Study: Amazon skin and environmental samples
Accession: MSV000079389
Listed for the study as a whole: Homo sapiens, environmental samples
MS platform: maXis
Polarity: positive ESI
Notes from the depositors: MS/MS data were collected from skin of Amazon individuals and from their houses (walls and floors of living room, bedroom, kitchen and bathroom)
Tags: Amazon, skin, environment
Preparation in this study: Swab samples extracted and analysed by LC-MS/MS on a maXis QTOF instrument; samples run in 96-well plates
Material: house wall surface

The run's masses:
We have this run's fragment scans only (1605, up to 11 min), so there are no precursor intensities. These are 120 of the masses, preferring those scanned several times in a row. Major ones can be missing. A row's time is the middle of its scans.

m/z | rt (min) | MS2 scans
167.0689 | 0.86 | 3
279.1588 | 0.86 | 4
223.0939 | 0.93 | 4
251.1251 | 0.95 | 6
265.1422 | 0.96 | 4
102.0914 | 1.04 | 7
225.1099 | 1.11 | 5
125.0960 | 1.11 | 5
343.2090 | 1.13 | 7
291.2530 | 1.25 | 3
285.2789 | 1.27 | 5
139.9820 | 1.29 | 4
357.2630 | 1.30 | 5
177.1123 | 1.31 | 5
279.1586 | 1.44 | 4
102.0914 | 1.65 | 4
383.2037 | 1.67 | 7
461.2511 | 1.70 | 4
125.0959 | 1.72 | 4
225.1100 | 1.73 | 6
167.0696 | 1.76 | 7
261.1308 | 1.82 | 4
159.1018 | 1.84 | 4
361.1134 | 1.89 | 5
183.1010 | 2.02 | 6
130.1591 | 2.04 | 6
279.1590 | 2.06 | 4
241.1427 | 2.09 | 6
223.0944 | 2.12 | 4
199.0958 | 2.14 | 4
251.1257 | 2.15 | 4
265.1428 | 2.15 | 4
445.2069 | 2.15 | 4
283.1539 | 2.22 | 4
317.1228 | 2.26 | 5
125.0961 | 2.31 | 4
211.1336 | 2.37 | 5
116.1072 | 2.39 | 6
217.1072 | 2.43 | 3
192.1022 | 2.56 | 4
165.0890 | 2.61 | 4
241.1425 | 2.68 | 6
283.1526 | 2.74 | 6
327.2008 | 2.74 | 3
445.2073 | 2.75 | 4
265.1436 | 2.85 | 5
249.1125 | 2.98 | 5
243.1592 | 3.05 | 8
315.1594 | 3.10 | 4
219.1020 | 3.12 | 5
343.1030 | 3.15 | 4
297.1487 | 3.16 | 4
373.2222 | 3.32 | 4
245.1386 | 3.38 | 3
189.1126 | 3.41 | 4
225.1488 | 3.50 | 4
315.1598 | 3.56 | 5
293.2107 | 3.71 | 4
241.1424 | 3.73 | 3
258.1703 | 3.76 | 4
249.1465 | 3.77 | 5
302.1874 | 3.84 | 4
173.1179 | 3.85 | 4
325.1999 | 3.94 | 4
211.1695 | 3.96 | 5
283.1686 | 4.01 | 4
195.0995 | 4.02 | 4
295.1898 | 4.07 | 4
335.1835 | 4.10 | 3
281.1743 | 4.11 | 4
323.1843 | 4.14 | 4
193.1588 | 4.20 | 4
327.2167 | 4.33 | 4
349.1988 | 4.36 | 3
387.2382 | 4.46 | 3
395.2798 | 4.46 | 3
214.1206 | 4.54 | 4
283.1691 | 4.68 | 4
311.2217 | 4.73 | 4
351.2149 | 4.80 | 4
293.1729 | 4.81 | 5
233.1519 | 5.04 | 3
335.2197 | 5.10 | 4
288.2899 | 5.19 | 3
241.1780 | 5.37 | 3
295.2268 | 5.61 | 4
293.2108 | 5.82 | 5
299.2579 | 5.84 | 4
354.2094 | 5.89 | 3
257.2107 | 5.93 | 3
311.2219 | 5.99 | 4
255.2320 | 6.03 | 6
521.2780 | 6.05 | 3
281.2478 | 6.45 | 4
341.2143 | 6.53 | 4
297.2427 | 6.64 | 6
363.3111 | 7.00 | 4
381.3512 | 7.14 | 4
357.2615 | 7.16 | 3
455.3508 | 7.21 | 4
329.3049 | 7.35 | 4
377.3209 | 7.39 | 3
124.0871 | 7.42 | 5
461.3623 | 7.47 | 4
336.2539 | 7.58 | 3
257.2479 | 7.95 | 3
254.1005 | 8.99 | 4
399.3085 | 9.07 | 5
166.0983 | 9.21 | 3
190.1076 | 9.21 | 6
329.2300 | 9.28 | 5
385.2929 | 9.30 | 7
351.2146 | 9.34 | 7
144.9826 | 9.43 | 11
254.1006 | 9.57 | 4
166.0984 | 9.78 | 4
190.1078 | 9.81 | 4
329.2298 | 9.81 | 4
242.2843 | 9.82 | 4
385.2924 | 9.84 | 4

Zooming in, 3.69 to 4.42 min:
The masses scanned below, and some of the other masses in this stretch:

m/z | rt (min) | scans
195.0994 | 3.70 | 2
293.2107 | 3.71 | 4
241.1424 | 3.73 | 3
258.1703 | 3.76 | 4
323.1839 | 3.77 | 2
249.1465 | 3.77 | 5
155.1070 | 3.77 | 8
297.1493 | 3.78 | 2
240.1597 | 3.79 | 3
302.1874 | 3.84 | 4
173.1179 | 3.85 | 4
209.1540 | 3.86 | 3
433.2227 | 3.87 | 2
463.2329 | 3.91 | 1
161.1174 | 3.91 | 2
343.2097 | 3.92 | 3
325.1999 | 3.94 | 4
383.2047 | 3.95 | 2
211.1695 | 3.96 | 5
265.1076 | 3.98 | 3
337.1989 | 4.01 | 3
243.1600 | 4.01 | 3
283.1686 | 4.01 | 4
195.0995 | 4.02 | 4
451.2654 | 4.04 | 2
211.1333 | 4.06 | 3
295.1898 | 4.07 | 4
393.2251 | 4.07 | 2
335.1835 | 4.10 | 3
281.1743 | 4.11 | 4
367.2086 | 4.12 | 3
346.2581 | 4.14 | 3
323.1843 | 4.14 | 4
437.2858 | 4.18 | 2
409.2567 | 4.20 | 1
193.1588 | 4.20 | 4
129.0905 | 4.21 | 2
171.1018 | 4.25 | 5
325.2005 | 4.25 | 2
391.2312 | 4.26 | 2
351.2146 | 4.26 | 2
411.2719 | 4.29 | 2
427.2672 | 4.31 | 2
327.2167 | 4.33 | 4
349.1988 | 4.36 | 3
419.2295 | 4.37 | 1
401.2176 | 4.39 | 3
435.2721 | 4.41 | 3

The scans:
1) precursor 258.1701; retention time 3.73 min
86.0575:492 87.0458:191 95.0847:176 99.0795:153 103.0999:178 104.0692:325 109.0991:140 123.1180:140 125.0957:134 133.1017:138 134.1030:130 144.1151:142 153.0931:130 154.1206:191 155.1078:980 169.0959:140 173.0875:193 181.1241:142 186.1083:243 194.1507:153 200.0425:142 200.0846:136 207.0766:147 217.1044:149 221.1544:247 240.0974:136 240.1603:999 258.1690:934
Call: Composition C13H24NO4+; not identified further. A better scan would help confirm this.

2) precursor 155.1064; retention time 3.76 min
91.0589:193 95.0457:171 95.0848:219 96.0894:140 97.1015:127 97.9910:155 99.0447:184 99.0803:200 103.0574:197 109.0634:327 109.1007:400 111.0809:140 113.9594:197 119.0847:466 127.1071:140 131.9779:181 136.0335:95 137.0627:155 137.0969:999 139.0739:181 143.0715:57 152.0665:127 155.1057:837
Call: Composition C9H15O2+; not identified further. May be an in-source fragment. Estimated probability 1.00.
Peak assignments: 95.0848: C7H11+ | 97.1015: C7H13+ | 99.0447: C5H7O2+ | 99.0803: C6H11O+ | 109.1007: C8H13+ | 111.0809: C7H11O+ | 119.0847: C9H11+ | 137.0969: C9H13O+ | 155.1057: precursor

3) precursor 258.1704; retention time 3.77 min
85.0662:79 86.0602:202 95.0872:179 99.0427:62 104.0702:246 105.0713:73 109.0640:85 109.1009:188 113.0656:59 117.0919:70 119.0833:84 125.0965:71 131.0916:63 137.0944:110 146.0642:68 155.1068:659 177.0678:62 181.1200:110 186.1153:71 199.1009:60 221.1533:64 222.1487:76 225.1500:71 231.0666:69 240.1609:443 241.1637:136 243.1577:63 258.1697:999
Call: Composition C13H24NO4+; not identified further. Estimated probability 0.93.
Peak assignments: 86.0602: C4H8NO+ | 104.0702: C4H10NO2+ | 109.0640: C7H9O+ | 109.1009: C8H13+ | 117.0919: C6H13O2+ | 125.0965: C8H13O+ | 155.1068: C9H15O2+ | 222.1487: C13H20NO2+ | 240.1609: C13H22NO3+ | 258.1697: precursor

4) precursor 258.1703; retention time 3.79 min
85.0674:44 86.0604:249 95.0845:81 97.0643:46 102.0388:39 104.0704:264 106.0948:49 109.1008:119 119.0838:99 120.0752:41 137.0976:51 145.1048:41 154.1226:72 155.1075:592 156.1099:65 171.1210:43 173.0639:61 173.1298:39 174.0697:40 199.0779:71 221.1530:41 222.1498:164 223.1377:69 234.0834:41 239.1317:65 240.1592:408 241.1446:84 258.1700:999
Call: C13H24NO4+; most likely C13H23NO4 as [M+H]+. No structure assigned. Estimated probability 0.92.
Peak assignments: 86.0604: C4H8NO+ | 95.0845: C7H11+ | 97.0643: C6H9O+ | 104.0704: C4H10NO2+ | 109.1008: C8H13+ | 154.1226: C9H16NO+ | 155.1075: C9H15O2+ | 222.1498: C13H20NO2+ | 240.1592: C13H22NO3+ | 241.1446: C13H21O4+ | 258.1700: precursor
Ranked candidates for C13H23NO4 [M+H]+: CC(=O)CCCCCCC(=O)NCCCC(=O)O (in silico) (12%) | other (88%)

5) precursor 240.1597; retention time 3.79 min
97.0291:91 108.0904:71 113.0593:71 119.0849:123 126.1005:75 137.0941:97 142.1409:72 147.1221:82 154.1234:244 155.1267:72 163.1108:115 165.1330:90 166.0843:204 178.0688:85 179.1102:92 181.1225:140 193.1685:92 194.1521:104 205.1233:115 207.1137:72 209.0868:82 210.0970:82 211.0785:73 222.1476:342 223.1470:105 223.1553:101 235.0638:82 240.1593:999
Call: C13H22NO3+; most likely C13H21NO3 as [M+H]+. No structure assigned.

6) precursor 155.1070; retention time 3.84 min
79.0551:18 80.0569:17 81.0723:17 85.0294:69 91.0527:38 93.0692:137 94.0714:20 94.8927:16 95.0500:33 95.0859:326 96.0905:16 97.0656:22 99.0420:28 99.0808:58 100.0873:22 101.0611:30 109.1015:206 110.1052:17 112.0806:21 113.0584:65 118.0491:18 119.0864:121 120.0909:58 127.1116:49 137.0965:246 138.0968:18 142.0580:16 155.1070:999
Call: Composition C9H15O2+; not identified further. May be an in-source fragment. Estimated probability 1.00.
Peak assignments: 79.0551: C6H7+ | 85.0294: C4H5O2+ | 93.0692: C7H9+ | 95.0500: C6H7O+ | 95.0859: C7H11+ | 97.0656: C6H9O+ | 99.0808: C6H11O+ | 109.1015: C8H13+ | 119.0864: C9H11+ | 127.1116: C8H15O+ | 137.0965: C9H13O+ | 155.1070: precursor

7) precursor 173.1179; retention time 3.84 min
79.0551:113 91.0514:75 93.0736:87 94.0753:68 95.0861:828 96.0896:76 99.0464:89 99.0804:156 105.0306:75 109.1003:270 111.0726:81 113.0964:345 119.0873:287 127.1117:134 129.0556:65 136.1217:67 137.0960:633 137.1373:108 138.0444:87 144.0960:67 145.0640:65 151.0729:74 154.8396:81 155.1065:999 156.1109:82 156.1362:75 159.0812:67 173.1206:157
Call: C9H17O3+; most likely C9H16O3 as [M+H]+. No structure assigned. Estimated probability 0.92.
Peak assignments: 79.0551: C6H7+ | 95.0861: C7H11+ | 99.0804: C6H11O+ | 109.1003: C8H13+ | 113.0964: C7H13O+ | 127.1117: C8H15O+ | 129.0556: C6H9O3+ | 137.0960: C9H13O+ | 155.1065: C9H15O2+
Ranked candidates for C9H16O3 [M+H]+: 4-oxononanoic acid, CCCCCC(=O)CCC(=O)O (19%) | 6-(2-hydroxybutyl)oxan-2-one, CCC(O)CC1CCCC(=O)O1 (6%) | other (75%)

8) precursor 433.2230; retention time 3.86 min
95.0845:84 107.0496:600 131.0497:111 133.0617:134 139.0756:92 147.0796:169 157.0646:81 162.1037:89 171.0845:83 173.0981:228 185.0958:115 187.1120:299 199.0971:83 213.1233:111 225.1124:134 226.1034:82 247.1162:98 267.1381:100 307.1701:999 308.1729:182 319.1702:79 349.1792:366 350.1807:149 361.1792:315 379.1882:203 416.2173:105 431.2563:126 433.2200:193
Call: C24H33O7+; most likely C24H32O7 as [M+H]+. No structure assigned. Estimated probability 0.95.
Peak assignments: 95.0845: C7H11+ | 107.0496: C7H7O+ | 131.0497: C9H7O+ | 139.0756: C8H11O2+ | 147.0796: C10H11O+ | 157.0646: C11H9O+ | 185.0958: C13H13O+ | 187.1120: C13H15O+ | 199.0971: C10H15O4+ | 225.1124: C12H17O4+ | 247.1162: C11H19O6+ | 267.1381: C18H19O2+ | 307.1701: C21H23O2+ | 319.1702: C22H23O2+ | 349.1792: C23H25O3+ | 361.1792: C24H25O3+ | 379.1882: C24H27O4+ | 416.2173: C24H32O6+• | 433.2200: precursor

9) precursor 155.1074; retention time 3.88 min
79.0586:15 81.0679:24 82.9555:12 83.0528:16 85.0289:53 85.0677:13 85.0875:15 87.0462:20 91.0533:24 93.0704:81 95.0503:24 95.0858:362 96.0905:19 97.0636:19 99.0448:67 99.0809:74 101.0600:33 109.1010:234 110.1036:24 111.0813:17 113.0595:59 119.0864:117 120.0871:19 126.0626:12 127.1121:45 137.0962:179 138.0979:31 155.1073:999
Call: Composition C9H15O2+; not identified further. Estimated probability 1.00.
Peak assignments: 85.0289: C4H5O2+ | 91.0533: C7H7+ | 93.0704: C7H9+ | 95.0858: C7H11+ | 99.0448: C5H7O2+ | 99.0809: C6H11O+ | 101.0600: C5H9O2+ | 109.1010: C8H13+ | 111.0813: C7H11O+ | 113.0595: C6H9O2+ | 119.0864: C9H11+ | 127.1121: C8H15O+ | 137.0962: C9H13O+ | 155.1073: precursor

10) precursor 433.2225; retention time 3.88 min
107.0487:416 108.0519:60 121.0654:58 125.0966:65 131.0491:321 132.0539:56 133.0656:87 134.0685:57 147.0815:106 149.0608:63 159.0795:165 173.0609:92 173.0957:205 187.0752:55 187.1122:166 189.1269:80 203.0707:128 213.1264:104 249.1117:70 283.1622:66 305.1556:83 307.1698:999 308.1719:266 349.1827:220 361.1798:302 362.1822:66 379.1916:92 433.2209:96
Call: C24H33O7+; most likely C24H32O7 as [M+H]+. No structure assigned. Estimated probability 0.97.
Peak assignments: 107.0487: C7H7O+ | 121.0654: C8H9O+ | 125.0966: C8H13O+ | 131.0491: C9H7O+ | 133.0656: C9H9O+ | 147.0815: C10H11O+ | 159.0795: C11H11O+ | 173.0957: C12H13O+ | 187.0752: C12H11O2+ | 187.1122: C13H15O+ | 189.1269: C13H17O+ | 203.0707: C12H11O3+ | 213.1264: C15H17O+ | 249.1117: C14H17O4+ | 305.1556: C21H21O2+ | 307.1698: C21H23O2+ | 361.1798: C24H25O3+ | 379.1916: C24H27O4+ | 433.2209: precursor

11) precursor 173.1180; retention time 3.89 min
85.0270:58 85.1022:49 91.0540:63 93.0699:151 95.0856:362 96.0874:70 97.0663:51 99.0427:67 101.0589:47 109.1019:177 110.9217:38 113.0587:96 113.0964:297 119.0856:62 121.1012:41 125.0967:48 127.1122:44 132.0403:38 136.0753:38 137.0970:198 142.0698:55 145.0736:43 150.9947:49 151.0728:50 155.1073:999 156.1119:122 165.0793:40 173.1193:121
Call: Composition C9H17O3+; not identified further. Estimated probability 1.00.
Peak assignments: 85.1022: C6H13+ | 91.0540: C7H7+ | 93.0699: C7H9+ | 95.0856: C7H11+ | 101.0589: C5H9O2+ | 109.1019: C8H13+ | 113.0587: C6H9O2+ | 113.0964: C7H13O+ | 119.0856: C9H11+ | 125.0967: C8H13O+ | 127.1122: C8H15O+ | 137.0970: C9H13O+ | 155.1073: C9H15O2+

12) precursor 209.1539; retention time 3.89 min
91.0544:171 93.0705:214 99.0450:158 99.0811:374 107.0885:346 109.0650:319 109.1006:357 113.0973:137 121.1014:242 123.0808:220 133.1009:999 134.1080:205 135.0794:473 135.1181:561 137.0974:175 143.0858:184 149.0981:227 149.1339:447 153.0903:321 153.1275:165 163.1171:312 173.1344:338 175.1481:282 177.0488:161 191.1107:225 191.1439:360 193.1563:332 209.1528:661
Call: Composition C13H21O2+; not identified further. Estimated probability 1.00.
Peak assignments: 91.0544: C7H7+ | 93.0705: C7H9+ | 99.0450: C5H7O2+ | 99.0811: C6H11O+ | 109.0650: C7H9O+ | 109.1006: C8H13+ | 121.1014: C9H13+ | 123.0808: C8H11O+ | 133.1009: C10H13+ | 134.1080: C10H14+• | 135.0794: C9H11O+ | 143.0858: C11H11+ | 153.0903: C9H13O2+ | 153.1275: C10H17O+ | 191.1439: C13H19O+ | 209.1528: precursor

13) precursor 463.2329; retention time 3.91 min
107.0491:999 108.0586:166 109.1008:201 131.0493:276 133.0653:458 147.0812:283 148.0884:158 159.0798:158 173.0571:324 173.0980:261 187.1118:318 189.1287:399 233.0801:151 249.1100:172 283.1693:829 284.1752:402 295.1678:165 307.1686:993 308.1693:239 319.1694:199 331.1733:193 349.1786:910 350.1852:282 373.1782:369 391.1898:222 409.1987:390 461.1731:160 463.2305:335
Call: C25H35O8+; most likely C25H34O8 as [M+H]+. No structure assigned. Estimated probability 0.95.
Peak assignments: 107.0491: C7H7O+ | 109.1008: C8H13+ | 131.0493: C9H7O+ | 133.0653: C9H9O+ | 147.0812: C10H11O+ | 148.0884: C10H12O+• | 159.0798: C11H11O+ | 187.1118: C13H15O+ | 189.1287: C13H17O+ | 233.0801: C13H13O4+ | 283.1693: C19H23O2+ | 295.1678: C20H23O2+ | 319.1694: C22H23O2+ | 331.1733: C16H27O7+ | 349.1786: C23H25O3+ | 373.1782: C25H25O3+ | 391.1898: C25H27O4+ | 409.1987: C25H29O5+ | 463.2305: precursor
Ranked candidates for C25H34O8 [M+H]+: OCC1OC(OC(CCCCc2ccc(O)cc2)CCc2ccc(O)cc2)C(O)C(O)C1O (10%) | other (90%)

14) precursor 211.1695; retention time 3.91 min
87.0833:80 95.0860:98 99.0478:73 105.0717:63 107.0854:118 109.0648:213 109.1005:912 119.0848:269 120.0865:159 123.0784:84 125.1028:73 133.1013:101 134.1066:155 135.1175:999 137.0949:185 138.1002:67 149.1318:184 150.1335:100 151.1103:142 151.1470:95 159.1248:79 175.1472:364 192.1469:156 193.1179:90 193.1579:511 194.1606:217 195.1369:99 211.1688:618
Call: C13H23O2+; most likely C13H22O2 as [M+H]+. No structure assigned. Estimated probability 0.92.
Peak assignments: 95.0860: C7H11+ | 107.0854: C8H11+ | 109.0648: C7H9O+ | 109.1005: C8H13+ | 133.1013: C10H13+ | 135.1175: C10H15+ | 149.1318: C11H17+ | 175.1472: C13H19+ | 193.1579: C13H21O+ | 195.1369: C12H19O2+ | 211.1688: precursor

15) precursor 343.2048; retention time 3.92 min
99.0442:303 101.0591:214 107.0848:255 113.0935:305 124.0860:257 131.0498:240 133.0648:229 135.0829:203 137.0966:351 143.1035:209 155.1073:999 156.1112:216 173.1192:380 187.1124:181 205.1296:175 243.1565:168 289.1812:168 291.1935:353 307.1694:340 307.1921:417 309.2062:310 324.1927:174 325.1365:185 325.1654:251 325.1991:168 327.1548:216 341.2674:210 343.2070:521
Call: Low-mass fragments fit 155.1073 C9H15O2+, 137.0966 C9H13O+, 107.0848 C8H11+.

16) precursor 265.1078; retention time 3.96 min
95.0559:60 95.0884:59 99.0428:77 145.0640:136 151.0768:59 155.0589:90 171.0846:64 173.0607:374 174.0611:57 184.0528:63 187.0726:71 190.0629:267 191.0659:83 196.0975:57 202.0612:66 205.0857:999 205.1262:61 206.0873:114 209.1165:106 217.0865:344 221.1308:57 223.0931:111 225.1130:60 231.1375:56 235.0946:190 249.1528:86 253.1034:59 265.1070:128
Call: Composition C14H17O5+; not identified further. Estimated probability 0.99.
Peak assignments: 145.0640: C10H9O+ | 173.0607: C11H9O2+ | 190.0629: C11H10O3+• | 205.0857: C12H13O3+ | 209.1165: C12H17O3+ | 217.0865: C13H13O3+ | 265.1070: precursor

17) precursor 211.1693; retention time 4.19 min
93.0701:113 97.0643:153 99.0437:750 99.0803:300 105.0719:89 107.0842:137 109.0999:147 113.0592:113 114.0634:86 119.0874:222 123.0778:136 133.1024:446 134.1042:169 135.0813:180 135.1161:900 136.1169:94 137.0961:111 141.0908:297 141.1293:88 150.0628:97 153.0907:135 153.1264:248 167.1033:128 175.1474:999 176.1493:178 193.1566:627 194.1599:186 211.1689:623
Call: C13H23O2+; most likely C13H22O2 as [M+H]+. No structure assigned. Estimated probability 0.94.
Peak assignments: 93.0701: C7H9+ | 97.0643: C6H9O+ | 99.0437: C5H7O2+ | 99.0803: C6H11O+ | 113.0592: C6H9O2+ | 135.1161: C10H15+ | 137.0961: C9H13O+ | 141.0908: C8H13O2+ | 153.0907: C9H13O2+ | 153.1264: C10H17O+ | 175.1474: C13H19+ | 211.1689: precursor

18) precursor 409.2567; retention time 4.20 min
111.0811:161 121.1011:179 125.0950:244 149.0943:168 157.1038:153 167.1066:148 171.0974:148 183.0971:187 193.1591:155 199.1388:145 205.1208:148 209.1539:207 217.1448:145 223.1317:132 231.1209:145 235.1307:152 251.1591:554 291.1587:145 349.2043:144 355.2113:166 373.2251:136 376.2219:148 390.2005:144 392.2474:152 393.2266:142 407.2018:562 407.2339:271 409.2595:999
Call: Low-mass fragments fit 121.1011 C9H13+, 111.0811 C7H11O+.

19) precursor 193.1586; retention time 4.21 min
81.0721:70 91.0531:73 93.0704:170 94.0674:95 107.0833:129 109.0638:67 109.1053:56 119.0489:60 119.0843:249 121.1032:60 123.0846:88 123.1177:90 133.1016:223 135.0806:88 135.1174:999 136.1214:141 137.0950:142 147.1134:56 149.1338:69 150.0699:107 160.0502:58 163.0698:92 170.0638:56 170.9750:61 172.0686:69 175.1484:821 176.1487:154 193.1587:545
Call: Composition C13H21O+; not identified further. Estimated probability 0.98.
Peak assignments: 93.0704: C7H9+ | 109.0638: C7H9O+ | 123.1177: C9H15+ | 133.1016: C10H13+ | 135.0806: C9H11O+ | 135.1174: C10H15+ | 175.1484: C13H19+ | 193.1587: precursor
Ranked candidates for C13H20O [M+H]+: Ionone, CC(=O)C=CC1C(C)=CCCC1(C)C (44%) | 1-(3-methyl-6-prop-1-en-2-ylcyclohex-2-en-1-yl)propan-2-one, C=C(C)C1CCC(C)=CC1CC(C)=O (5%) | other (51%)

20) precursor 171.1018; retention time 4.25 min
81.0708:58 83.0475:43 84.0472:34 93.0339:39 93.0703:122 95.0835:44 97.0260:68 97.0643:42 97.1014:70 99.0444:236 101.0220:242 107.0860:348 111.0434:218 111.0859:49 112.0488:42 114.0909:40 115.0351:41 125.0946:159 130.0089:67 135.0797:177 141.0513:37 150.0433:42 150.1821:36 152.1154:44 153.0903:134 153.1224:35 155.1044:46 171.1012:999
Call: C9H15O3+; most likely C9H14O3 as [M+H]+. No structure assigned. Estimated probability 0.92.
Peak assignments: 81.0708: C6H9+ | 93.0339: C6H5O+ | 93.0703: C7H9+ | 97.0643: C6H9O+ | 97.1014: C7H13+ | 99.0444: C5H7O2+ | 107.0860: C8H11+ | 111.0434: C6H7O2+ | 135.0797: C9H11O+ | 153.0903: C9H13O2+ | 171.1012: precursor

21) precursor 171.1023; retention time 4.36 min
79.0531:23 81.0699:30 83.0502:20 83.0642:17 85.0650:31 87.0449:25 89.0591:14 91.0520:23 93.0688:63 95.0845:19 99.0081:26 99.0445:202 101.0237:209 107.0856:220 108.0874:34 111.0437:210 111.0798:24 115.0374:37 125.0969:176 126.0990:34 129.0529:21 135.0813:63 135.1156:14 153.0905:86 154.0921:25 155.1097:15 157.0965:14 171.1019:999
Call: Composition C9H15O3+; not identified further. Estimated probability 1.00.
Peak assignments: 81.0699: C6H9+ | 83.0502: C5H7O+ | 85.0650: C5H9O+ | 87.0449: C4H7O2+ | 89.0591: C4H9O2+ | 93.0688: C7H9+ | 95.0845: C7H11+ | 99.0081: C4H3O3+ | 99.0445: C5H7O2+ | 101.0237: C4H5O3+ | 107.0856: C8H11+ | 111.0437: C6H7O2+ | 111.0798: C7H11O+ | 125.0969: C8H13O+ | 135.0813: C9H11O+ | 153.0905: C9H13O2+ | 171.1019: precursor

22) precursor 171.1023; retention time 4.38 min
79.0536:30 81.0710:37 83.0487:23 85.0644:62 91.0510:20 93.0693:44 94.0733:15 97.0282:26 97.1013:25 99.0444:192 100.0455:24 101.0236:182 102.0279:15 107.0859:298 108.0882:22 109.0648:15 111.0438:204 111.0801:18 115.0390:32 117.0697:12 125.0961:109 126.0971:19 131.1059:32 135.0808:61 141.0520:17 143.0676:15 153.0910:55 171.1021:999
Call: Composition C9H15O3+; not identified further. Estimated probability 1.00.
Peak assignments: 79.0536: C6H7+ | 83.0487: C5H7O+ | 85.0644: C5H9O+ | 93.0693: C7H9+ | 97.0282: C5H5O2+ | 97.1013: C7H13+ | 99.0444: C5H7O2+ | 101.0236: C4H5O3+ | 107.0859: C8H11+ | 109.0648: C7H9O+ | 111.0438: C6H7O2+ | 111.0801: C7H11O+ | 115.0390: C5H7O3+ | 117.0697: C9H9+ | 125.0961: C8H13O+ | 135.0808: C9H11O+ | 153.0910: C9H13O2+ | 171.1021: precursor

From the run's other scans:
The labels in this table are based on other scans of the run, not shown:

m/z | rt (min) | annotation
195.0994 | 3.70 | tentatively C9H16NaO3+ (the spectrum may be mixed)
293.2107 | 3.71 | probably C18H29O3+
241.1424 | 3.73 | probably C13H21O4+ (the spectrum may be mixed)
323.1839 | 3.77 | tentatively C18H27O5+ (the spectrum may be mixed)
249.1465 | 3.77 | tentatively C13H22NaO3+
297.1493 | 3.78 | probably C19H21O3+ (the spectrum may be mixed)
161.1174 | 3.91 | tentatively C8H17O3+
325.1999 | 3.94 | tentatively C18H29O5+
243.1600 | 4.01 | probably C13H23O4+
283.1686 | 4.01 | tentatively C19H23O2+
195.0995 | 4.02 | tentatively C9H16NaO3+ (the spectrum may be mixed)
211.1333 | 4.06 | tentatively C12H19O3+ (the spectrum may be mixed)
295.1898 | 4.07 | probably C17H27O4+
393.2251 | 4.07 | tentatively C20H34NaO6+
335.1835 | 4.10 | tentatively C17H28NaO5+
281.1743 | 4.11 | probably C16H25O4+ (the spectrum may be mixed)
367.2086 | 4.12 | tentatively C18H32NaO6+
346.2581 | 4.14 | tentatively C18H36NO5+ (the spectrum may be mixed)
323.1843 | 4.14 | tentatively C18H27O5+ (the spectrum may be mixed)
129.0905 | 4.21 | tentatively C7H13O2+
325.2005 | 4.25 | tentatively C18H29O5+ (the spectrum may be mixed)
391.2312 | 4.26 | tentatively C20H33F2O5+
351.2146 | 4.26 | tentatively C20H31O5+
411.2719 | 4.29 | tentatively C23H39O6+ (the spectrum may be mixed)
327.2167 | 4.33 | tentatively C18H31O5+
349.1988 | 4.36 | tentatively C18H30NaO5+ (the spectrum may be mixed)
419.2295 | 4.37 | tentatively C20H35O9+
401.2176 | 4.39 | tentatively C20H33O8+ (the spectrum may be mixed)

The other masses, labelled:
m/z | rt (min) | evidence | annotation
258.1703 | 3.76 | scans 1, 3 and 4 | probably C13H23NO4 [M+H]+
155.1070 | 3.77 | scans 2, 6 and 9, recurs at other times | C9H15O2+ (perhaps background, or a peak's tail)
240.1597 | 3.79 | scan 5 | probably C13H21NO3 [M+H]+
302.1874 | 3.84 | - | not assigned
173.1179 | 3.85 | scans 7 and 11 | probably C9H16O3 [M+H]+
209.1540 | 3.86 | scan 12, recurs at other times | C13H21O2+ (perhaps background, or a peak's tail)
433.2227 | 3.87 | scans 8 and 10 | probably C24H32O7 [M+H]+
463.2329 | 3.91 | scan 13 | probably C25H34O8 [M+H]+
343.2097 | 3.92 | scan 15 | not assigned
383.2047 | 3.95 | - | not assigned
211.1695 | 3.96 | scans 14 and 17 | probably C13H22O2 [M+H]+
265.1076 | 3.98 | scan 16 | C14H17O5+
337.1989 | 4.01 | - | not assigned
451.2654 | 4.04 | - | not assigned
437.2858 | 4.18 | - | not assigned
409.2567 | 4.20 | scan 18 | not assigned
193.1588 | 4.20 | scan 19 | C13H21O+
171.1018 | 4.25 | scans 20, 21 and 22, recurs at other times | probably C9H14O3 [M+H]+ (perhaps background, or a peak's tail)
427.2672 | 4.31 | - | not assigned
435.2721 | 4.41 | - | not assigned